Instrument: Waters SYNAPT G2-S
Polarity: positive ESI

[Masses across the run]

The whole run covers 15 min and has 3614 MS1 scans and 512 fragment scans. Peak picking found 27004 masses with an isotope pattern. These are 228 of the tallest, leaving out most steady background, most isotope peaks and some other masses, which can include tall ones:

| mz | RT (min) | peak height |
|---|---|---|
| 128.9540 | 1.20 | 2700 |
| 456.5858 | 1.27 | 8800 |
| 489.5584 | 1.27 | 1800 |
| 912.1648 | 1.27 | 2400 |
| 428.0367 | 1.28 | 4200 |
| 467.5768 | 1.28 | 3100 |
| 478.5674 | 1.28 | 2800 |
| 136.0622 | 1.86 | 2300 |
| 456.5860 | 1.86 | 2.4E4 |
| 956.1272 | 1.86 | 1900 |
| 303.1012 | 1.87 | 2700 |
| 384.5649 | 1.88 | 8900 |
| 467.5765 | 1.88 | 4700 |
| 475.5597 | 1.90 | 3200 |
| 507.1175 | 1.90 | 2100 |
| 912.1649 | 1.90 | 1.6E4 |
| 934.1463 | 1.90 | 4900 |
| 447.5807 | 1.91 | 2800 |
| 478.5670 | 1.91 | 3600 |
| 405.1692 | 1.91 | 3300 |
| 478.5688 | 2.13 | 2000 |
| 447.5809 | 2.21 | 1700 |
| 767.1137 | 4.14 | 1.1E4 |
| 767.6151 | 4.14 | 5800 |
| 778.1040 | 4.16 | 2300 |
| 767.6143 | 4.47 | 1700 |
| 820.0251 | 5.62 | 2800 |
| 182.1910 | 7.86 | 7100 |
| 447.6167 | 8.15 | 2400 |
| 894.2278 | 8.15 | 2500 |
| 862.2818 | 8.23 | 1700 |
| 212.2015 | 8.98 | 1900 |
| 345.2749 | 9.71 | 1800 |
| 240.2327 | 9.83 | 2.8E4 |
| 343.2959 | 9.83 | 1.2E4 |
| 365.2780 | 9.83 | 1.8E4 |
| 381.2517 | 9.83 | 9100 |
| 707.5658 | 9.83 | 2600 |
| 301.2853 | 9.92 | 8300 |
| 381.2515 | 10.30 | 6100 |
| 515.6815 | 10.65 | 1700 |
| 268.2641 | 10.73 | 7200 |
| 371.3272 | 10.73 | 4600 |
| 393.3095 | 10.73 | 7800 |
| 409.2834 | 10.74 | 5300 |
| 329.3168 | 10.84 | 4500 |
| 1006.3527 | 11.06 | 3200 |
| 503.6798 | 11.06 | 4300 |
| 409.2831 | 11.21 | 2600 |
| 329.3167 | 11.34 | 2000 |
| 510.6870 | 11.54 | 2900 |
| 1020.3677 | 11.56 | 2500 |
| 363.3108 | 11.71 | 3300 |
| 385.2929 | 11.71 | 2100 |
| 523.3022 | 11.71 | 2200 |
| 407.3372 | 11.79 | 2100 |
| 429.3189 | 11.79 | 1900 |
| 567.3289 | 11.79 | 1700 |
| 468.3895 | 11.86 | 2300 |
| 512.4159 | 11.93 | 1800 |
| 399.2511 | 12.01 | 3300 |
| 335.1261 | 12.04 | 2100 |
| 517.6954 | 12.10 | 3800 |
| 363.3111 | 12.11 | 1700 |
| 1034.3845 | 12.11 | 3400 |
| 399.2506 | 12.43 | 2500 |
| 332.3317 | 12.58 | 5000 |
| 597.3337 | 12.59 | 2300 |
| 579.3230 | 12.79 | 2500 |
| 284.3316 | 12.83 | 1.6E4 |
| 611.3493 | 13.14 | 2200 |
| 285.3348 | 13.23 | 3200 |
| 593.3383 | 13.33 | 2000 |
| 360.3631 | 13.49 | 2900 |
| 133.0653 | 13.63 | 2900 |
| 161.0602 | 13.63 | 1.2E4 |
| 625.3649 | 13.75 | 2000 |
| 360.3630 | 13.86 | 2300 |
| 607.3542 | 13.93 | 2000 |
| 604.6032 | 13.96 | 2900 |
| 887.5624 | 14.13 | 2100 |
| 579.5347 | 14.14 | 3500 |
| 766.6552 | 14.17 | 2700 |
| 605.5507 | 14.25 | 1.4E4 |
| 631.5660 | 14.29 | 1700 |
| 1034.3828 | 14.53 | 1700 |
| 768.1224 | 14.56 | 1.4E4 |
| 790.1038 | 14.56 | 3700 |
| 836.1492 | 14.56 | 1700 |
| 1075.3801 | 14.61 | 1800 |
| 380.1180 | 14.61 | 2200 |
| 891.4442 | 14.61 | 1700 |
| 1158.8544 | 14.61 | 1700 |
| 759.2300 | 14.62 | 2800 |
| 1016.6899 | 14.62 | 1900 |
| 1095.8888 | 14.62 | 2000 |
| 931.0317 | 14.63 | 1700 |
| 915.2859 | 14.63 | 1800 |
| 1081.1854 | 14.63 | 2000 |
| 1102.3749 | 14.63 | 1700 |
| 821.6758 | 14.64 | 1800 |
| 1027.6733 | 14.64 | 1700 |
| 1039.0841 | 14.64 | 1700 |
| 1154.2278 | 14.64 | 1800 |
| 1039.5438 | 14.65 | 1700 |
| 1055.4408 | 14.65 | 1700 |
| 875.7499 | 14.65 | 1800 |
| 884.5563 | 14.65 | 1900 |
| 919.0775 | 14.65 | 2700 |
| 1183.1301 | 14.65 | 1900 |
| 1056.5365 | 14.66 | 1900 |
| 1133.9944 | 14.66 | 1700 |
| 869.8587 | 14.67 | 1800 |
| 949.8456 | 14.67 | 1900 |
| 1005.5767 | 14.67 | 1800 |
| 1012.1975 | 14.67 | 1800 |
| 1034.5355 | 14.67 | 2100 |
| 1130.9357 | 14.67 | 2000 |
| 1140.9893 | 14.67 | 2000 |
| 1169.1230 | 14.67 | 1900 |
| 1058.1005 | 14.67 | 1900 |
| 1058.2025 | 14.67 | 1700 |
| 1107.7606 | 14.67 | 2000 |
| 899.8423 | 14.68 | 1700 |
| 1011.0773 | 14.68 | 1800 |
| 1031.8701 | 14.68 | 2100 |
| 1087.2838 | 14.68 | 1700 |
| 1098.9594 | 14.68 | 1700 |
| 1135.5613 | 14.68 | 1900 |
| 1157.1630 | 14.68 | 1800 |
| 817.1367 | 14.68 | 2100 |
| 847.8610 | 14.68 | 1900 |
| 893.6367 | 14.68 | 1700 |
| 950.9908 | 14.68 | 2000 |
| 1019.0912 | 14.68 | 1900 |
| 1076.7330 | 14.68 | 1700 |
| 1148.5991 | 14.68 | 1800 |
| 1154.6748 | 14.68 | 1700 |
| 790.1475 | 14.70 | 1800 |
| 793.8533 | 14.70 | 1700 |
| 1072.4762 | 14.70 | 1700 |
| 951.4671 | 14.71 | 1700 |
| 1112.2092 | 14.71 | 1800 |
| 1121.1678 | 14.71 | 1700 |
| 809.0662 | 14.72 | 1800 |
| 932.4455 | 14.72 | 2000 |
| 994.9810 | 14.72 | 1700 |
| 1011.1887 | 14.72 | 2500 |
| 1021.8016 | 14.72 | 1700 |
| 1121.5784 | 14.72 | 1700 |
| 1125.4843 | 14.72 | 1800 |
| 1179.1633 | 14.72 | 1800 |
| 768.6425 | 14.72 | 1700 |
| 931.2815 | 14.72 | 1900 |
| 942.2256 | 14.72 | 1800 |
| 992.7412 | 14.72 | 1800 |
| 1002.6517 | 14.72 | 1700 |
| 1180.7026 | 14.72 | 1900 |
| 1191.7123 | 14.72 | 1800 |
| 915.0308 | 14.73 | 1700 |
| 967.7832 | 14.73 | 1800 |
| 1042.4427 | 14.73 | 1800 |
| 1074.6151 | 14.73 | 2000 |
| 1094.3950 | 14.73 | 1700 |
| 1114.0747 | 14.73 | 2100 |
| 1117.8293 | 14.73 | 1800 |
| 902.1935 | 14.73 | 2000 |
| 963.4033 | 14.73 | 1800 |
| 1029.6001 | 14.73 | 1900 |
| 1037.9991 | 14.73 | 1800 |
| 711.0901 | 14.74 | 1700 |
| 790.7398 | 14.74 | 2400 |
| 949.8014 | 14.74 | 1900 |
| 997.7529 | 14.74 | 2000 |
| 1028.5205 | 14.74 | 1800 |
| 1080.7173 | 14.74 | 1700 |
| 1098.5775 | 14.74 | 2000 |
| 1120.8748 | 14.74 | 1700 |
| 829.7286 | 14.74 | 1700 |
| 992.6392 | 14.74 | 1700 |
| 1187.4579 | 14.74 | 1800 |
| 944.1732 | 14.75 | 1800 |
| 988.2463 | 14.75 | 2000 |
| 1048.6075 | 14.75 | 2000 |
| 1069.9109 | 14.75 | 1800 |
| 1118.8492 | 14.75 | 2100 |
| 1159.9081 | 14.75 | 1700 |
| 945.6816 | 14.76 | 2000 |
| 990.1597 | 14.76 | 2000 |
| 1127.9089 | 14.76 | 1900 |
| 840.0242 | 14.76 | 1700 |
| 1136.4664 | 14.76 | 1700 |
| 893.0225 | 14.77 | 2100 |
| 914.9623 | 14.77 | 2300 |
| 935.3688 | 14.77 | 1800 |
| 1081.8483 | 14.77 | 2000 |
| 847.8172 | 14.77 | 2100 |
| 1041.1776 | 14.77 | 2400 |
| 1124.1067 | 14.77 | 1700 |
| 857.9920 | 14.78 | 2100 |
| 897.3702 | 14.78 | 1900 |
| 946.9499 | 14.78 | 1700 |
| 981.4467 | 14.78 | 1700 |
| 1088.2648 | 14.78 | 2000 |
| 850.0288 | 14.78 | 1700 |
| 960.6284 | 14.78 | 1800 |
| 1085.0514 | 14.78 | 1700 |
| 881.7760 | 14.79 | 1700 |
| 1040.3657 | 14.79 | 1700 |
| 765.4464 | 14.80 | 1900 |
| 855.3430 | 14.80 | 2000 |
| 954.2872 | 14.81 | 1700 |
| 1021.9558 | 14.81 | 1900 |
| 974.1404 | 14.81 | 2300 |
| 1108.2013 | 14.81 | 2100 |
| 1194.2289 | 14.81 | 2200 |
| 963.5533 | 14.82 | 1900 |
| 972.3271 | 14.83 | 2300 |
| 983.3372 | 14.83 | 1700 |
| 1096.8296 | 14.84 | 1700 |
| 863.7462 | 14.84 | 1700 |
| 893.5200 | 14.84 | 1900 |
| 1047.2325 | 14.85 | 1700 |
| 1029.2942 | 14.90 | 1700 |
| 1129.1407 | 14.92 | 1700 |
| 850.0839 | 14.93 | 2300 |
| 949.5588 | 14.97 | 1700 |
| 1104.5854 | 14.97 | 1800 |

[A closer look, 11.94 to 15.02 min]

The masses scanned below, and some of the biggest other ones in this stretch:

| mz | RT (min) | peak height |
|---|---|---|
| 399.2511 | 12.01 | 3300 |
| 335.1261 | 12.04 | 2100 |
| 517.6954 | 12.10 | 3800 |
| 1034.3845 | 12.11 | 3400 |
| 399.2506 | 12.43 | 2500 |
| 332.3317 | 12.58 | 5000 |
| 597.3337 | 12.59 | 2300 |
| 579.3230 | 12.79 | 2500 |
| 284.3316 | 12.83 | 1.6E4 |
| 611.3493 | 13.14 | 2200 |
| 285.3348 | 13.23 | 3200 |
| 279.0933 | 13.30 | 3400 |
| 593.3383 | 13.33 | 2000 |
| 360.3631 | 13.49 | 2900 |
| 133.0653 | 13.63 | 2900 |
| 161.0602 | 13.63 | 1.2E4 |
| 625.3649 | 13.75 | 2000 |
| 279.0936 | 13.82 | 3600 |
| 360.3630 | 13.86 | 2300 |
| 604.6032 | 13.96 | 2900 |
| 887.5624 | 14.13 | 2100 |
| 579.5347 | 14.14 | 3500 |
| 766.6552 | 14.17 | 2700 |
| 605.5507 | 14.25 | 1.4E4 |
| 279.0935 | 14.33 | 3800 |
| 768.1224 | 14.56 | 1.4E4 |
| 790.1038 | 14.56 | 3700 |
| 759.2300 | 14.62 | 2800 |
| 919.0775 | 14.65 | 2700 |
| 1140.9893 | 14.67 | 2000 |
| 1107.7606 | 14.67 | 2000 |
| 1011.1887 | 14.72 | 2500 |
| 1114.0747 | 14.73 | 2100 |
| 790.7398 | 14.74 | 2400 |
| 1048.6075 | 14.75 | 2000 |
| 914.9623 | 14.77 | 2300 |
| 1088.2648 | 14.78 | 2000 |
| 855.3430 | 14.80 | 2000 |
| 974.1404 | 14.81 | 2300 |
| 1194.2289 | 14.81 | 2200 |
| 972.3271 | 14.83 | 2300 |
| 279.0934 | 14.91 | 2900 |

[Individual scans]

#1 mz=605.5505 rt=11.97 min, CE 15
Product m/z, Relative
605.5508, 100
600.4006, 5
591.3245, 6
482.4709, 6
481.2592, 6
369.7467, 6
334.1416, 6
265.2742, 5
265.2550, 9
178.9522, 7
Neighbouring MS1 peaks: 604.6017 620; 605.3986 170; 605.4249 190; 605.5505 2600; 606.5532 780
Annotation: No confident match or formula.

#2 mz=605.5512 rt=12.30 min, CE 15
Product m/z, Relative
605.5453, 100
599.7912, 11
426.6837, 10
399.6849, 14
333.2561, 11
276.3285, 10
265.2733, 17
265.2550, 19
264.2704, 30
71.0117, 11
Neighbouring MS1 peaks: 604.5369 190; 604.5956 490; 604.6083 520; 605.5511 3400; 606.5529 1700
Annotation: Unassigned.

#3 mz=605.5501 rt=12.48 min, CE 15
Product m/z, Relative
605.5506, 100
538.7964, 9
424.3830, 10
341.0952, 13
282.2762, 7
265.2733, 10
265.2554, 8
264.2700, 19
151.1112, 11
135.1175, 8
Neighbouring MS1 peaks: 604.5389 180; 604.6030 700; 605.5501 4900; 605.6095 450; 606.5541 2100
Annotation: No confident match or formula.

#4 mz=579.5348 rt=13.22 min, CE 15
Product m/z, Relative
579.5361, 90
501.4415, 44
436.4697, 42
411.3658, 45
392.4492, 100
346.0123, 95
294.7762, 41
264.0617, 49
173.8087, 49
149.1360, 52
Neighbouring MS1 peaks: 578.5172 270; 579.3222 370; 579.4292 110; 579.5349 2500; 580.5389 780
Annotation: No confident match or formula.

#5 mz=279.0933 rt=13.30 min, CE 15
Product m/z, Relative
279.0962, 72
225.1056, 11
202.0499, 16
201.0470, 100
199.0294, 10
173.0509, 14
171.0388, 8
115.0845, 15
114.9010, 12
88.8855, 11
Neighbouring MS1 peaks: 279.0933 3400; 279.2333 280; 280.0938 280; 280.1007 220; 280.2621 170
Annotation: [M+H]+ of C18H15OP; best candidate, uncertain: Triphenylphosphine oxide, O=P(c1ccccc1)(c1ccccc1)c1ccccc1. Estimated probability 0.62. Class: Benzene and substituted derivatives.
Candidates for C18H15OP [M+H]+, with the chance of each: Triphenylphosphine oxide, O=P(c1ccccc1)(c1ccccc1)c1ccccc1 62%; not listed 38%
Peak formulas, by exact mass: m/z 201.0470 C12H10OP+ loss of C6H6; m/z 199.0294 C12H8OP+ loss of C6H8

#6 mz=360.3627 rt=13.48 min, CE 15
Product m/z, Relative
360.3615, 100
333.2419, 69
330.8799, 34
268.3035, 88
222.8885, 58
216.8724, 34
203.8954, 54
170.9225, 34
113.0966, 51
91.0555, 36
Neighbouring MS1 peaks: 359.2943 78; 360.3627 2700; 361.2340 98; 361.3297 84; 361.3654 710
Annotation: Best ion formula, uncertain: C25H46N+. This scan alone may not settle the call. Much of the strong signal is not assigned to this ion.

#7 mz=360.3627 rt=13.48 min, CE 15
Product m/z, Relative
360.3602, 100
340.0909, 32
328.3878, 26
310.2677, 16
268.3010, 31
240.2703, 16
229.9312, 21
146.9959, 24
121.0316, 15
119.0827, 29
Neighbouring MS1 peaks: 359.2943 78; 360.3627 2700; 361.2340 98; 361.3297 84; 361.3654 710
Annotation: Best ion formula, uncertain: C25H46N+. This scan alone may not settle the call.

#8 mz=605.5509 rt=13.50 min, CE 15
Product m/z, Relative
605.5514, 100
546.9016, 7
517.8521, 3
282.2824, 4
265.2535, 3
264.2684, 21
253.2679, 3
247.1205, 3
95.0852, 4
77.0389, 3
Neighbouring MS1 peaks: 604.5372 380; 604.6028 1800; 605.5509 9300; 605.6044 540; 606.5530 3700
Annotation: Unassigned.

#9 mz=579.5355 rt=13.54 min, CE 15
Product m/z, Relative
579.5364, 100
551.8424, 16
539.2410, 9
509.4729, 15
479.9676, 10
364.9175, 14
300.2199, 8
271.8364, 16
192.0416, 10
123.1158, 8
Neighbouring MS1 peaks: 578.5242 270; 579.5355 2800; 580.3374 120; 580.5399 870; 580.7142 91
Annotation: Not annotated.

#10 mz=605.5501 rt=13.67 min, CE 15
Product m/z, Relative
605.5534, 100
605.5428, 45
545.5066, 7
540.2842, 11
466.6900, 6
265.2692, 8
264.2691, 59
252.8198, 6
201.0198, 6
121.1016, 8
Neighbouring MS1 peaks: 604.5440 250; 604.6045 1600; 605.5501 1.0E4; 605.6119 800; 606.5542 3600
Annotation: Best ion formula, uncertain: C39H73O4+.

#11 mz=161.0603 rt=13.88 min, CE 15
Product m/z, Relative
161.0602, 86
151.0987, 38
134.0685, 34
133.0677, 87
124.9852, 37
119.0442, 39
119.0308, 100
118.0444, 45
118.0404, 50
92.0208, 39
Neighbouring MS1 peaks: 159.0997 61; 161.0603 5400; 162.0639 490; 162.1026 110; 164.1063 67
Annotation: Best ion formula, uncertain: C10H9O2+. This scan alone may not settle the call. Much of the strong signal is not assigned to this ion.

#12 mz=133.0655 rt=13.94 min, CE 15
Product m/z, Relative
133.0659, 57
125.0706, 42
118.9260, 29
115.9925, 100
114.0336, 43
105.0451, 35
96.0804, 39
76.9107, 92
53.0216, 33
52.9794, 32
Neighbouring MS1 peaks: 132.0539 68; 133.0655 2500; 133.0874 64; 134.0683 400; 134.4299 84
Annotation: Best ion formula, uncertain: C9H9O+. May be an in-source fragment. Much of the strong signal is not assigned to this ion.

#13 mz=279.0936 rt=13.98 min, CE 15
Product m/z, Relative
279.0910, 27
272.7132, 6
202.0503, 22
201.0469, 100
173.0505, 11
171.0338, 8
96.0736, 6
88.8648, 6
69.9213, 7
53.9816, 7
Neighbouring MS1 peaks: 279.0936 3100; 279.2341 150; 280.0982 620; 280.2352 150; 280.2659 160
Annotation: [M+H]+ of C18H15OP; best candidate, uncertain: Triphenylphosphine oxide, O=P(c1ccccc1)(c1ccccc1)c1ccccc1. Estimated probability 0.62. Class: Benzene and substituted derivatives.
Candidates for C18H15OP [M+H]+, with the chance of each: Triphenylphosphine oxide, O=P(c1ccccc1)(c1ccccc1)c1ccccc1 62%; not listed 38%
Peak formulas, by exact mass: m/z 279.0910 C18H16OP+ (precursor); m/z 201.0469 C12H10OP+ loss of C6H6

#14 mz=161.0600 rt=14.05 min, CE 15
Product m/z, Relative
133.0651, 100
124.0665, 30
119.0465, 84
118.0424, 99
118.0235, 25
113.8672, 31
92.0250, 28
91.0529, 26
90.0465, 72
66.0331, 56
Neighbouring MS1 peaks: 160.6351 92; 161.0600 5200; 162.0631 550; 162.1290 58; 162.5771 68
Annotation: Composition C10H9O2+; not identified further. Estimated probability 0.99.
Peak formulas, by exact mass: m/z 133.0651 C9H9O+ loss of CO; m/z 91.0529 C7H7+ loss of C3H2O2

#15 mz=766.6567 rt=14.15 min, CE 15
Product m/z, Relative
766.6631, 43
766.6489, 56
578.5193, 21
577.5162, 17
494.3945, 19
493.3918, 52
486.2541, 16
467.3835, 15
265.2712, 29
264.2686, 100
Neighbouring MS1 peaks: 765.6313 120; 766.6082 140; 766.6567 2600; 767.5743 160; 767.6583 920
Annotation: No confident match or formula.

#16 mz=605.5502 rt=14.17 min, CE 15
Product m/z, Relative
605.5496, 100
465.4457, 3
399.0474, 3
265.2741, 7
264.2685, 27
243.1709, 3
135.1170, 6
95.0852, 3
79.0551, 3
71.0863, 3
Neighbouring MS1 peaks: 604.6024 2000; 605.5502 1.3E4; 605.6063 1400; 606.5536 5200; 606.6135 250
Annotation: No confident match or formula.

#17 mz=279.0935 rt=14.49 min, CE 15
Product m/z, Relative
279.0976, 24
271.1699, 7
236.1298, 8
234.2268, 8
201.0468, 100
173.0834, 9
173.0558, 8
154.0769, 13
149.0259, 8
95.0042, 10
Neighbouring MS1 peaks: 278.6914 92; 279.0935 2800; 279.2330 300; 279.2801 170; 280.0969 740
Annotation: Triphenylphosphine oxide, O=P(c1ccccc1)(c1ccccc1)c1ccccc1; C18H15OP, [M+H]+. No standard was run. Estimated probability 1.00. Class: Benzene and substituted derivatives.
Candidates for C18H15OP [M+H]+, with the chance of each: Triphenylphosphine oxide, O=P(c1ccccc1)(c1ccccc1)c1ccccc1 100%; not listed 0%
Peak formulas, by exact mass: m/z 201.0468 C12H10OP+ (piece *P(=O)(c1ccccc1)c1ccccc1)

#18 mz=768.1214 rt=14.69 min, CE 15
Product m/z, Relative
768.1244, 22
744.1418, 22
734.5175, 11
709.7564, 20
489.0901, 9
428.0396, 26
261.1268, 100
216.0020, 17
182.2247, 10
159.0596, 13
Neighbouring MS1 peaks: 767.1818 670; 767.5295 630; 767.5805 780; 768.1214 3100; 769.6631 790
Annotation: Coenzyme a, CC(C)(COP(=O)(O)OP(=O)(O)OCC1OC(n2cnc3c(N)ncnc32)C(O)C1OP(=O)(O)O)C(O)C(=O)NCCC(=O)NCCS or a close isomer (C21H36N7O16P3S, [M+H]+). Estimated probability 1.00. Class: Purine nucleotides.
Candidates for C21H36N7O16P3S [M+H]+, with the chance of each: Coenzyme a, CC(C)(COP(=O)(O)OP(=O)(O)OCC1OC(n2cnc3c(N)ncnc32)C(O)C1OP(=O)(O)O)C(O)C(=O)NCCC(=O)NCCS 32%; CC(C)(COP(=O)(O)OP(=O)(O)OCC1OC(n2cnc3c(N)ncnc32)C(OP(=O)(O)O)C1O)C(O)C(=O)NCCC(=O)NCCS 25%; CC(C)(CC(O)C(=O)NCCC(=O)NCCS)OP(=O)(O)OP(=O)(O)OCC1OC(n2cnc3c(N)ncnc32)C(O)C1OP(=O)(O)O 11%; CC(C)(COP(=O)(OCC1OC(n2cnc3c(N)ncnc32)C(O)C1OP(=O)(O)O)OP(=O)(O)O)C(O)C(=O)NCCC(=O)NCCS 4%; not listed 28%
Peak formulas, by exact mass: m/z 768.1244 C21H37N7O16P3S+ (precursor); m/z 159.0596 C6H11N2OS+

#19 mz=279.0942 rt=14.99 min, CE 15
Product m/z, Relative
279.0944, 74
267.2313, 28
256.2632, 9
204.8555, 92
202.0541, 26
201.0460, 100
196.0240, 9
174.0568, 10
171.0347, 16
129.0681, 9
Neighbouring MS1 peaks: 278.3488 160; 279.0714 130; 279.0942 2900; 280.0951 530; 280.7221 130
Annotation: Triphenylphosphine oxide, O=P(c1ccccc1)(c1ccccc1)c1ccccc1; C18H15OP, [M+H]+. No standard was run. Estimated probability 0.92.
Candidates for C18H15OP [M+H]+, with the chance of each: Triphenylphosphine oxide, O=P(c1ccccc1)(c1ccccc1)c1ccccc1 92%; not listed 8%
Peak formulas, by exact mass: m/z 279.0944 C18H16OP+ (precursor); m/z 201.0460 C12H10OP+ (piece *P(=O)(c1ccccc1)c1ccccc1)

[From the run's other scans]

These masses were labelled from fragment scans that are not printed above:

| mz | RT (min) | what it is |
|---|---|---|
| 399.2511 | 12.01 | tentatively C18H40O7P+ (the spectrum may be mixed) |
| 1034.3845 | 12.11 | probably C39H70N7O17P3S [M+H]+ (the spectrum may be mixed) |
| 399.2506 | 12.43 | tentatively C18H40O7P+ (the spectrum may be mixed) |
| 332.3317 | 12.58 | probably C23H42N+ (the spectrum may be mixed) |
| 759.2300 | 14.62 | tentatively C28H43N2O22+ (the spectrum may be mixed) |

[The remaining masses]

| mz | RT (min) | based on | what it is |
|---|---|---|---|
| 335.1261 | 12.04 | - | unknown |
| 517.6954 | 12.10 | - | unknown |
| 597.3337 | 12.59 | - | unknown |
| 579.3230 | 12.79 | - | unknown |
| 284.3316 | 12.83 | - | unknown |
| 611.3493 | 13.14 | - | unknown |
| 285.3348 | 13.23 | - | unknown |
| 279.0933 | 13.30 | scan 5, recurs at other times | tentatively Triphenylphosphine oxide, C18H15OP [M+H]+, usually a lab contaminant (perhaps background, or a peak's tail) |
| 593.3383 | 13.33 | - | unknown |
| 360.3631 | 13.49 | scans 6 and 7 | tentatively C25H46N+ (the spectrum may be mixed) |
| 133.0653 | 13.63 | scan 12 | tentatively C9H9O+ (the spectrum may be mixed) |
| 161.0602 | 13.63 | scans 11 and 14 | tentatively C10H9O2+ (the spectrum may be mixed) |
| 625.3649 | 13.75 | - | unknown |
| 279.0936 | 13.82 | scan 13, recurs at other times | tentatively Triphenylphosphine oxide, C18H15OP [M+H]+, usually a lab contaminant (perhaps background, or a peak's tail) |
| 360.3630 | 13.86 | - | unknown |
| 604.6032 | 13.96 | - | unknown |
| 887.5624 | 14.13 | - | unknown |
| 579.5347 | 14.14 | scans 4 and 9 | unknown |
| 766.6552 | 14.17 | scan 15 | unknown |
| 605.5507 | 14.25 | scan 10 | tentatively C39H73O4+ |
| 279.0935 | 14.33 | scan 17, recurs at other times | Triphenylphosphine oxide, C18H15OP [M+H]+, usually a lab contaminant (perhaps background, or a peak's tail) |
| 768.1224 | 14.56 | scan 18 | Coenzyme a or an isomer, C21H36N7O16P3S [M+H]+ |
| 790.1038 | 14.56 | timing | probably [M+Na]+ of the molecule that gives 768.1224 (Coenzyme a or an isomer) |
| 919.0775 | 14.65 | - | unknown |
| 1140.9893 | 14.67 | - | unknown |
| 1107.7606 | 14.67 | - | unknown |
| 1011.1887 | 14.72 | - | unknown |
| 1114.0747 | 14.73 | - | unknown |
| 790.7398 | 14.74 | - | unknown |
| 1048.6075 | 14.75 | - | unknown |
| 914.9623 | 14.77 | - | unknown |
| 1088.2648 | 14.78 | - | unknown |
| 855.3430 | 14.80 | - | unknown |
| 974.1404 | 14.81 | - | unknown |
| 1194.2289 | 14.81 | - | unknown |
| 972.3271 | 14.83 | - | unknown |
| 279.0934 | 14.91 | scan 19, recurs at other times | Triphenylphosphine oxide, C18H15OP [M+H]+, usually a lab contaminant (perhaps background, or a peak's tail) |

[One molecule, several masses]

- At 14.56 min, 2 masses probably come from one molecule, Coenzyme a or an isomer (C21H36N7O16P3S): 768.1224 [M+H]+ and 790.1038 [M+Na]+.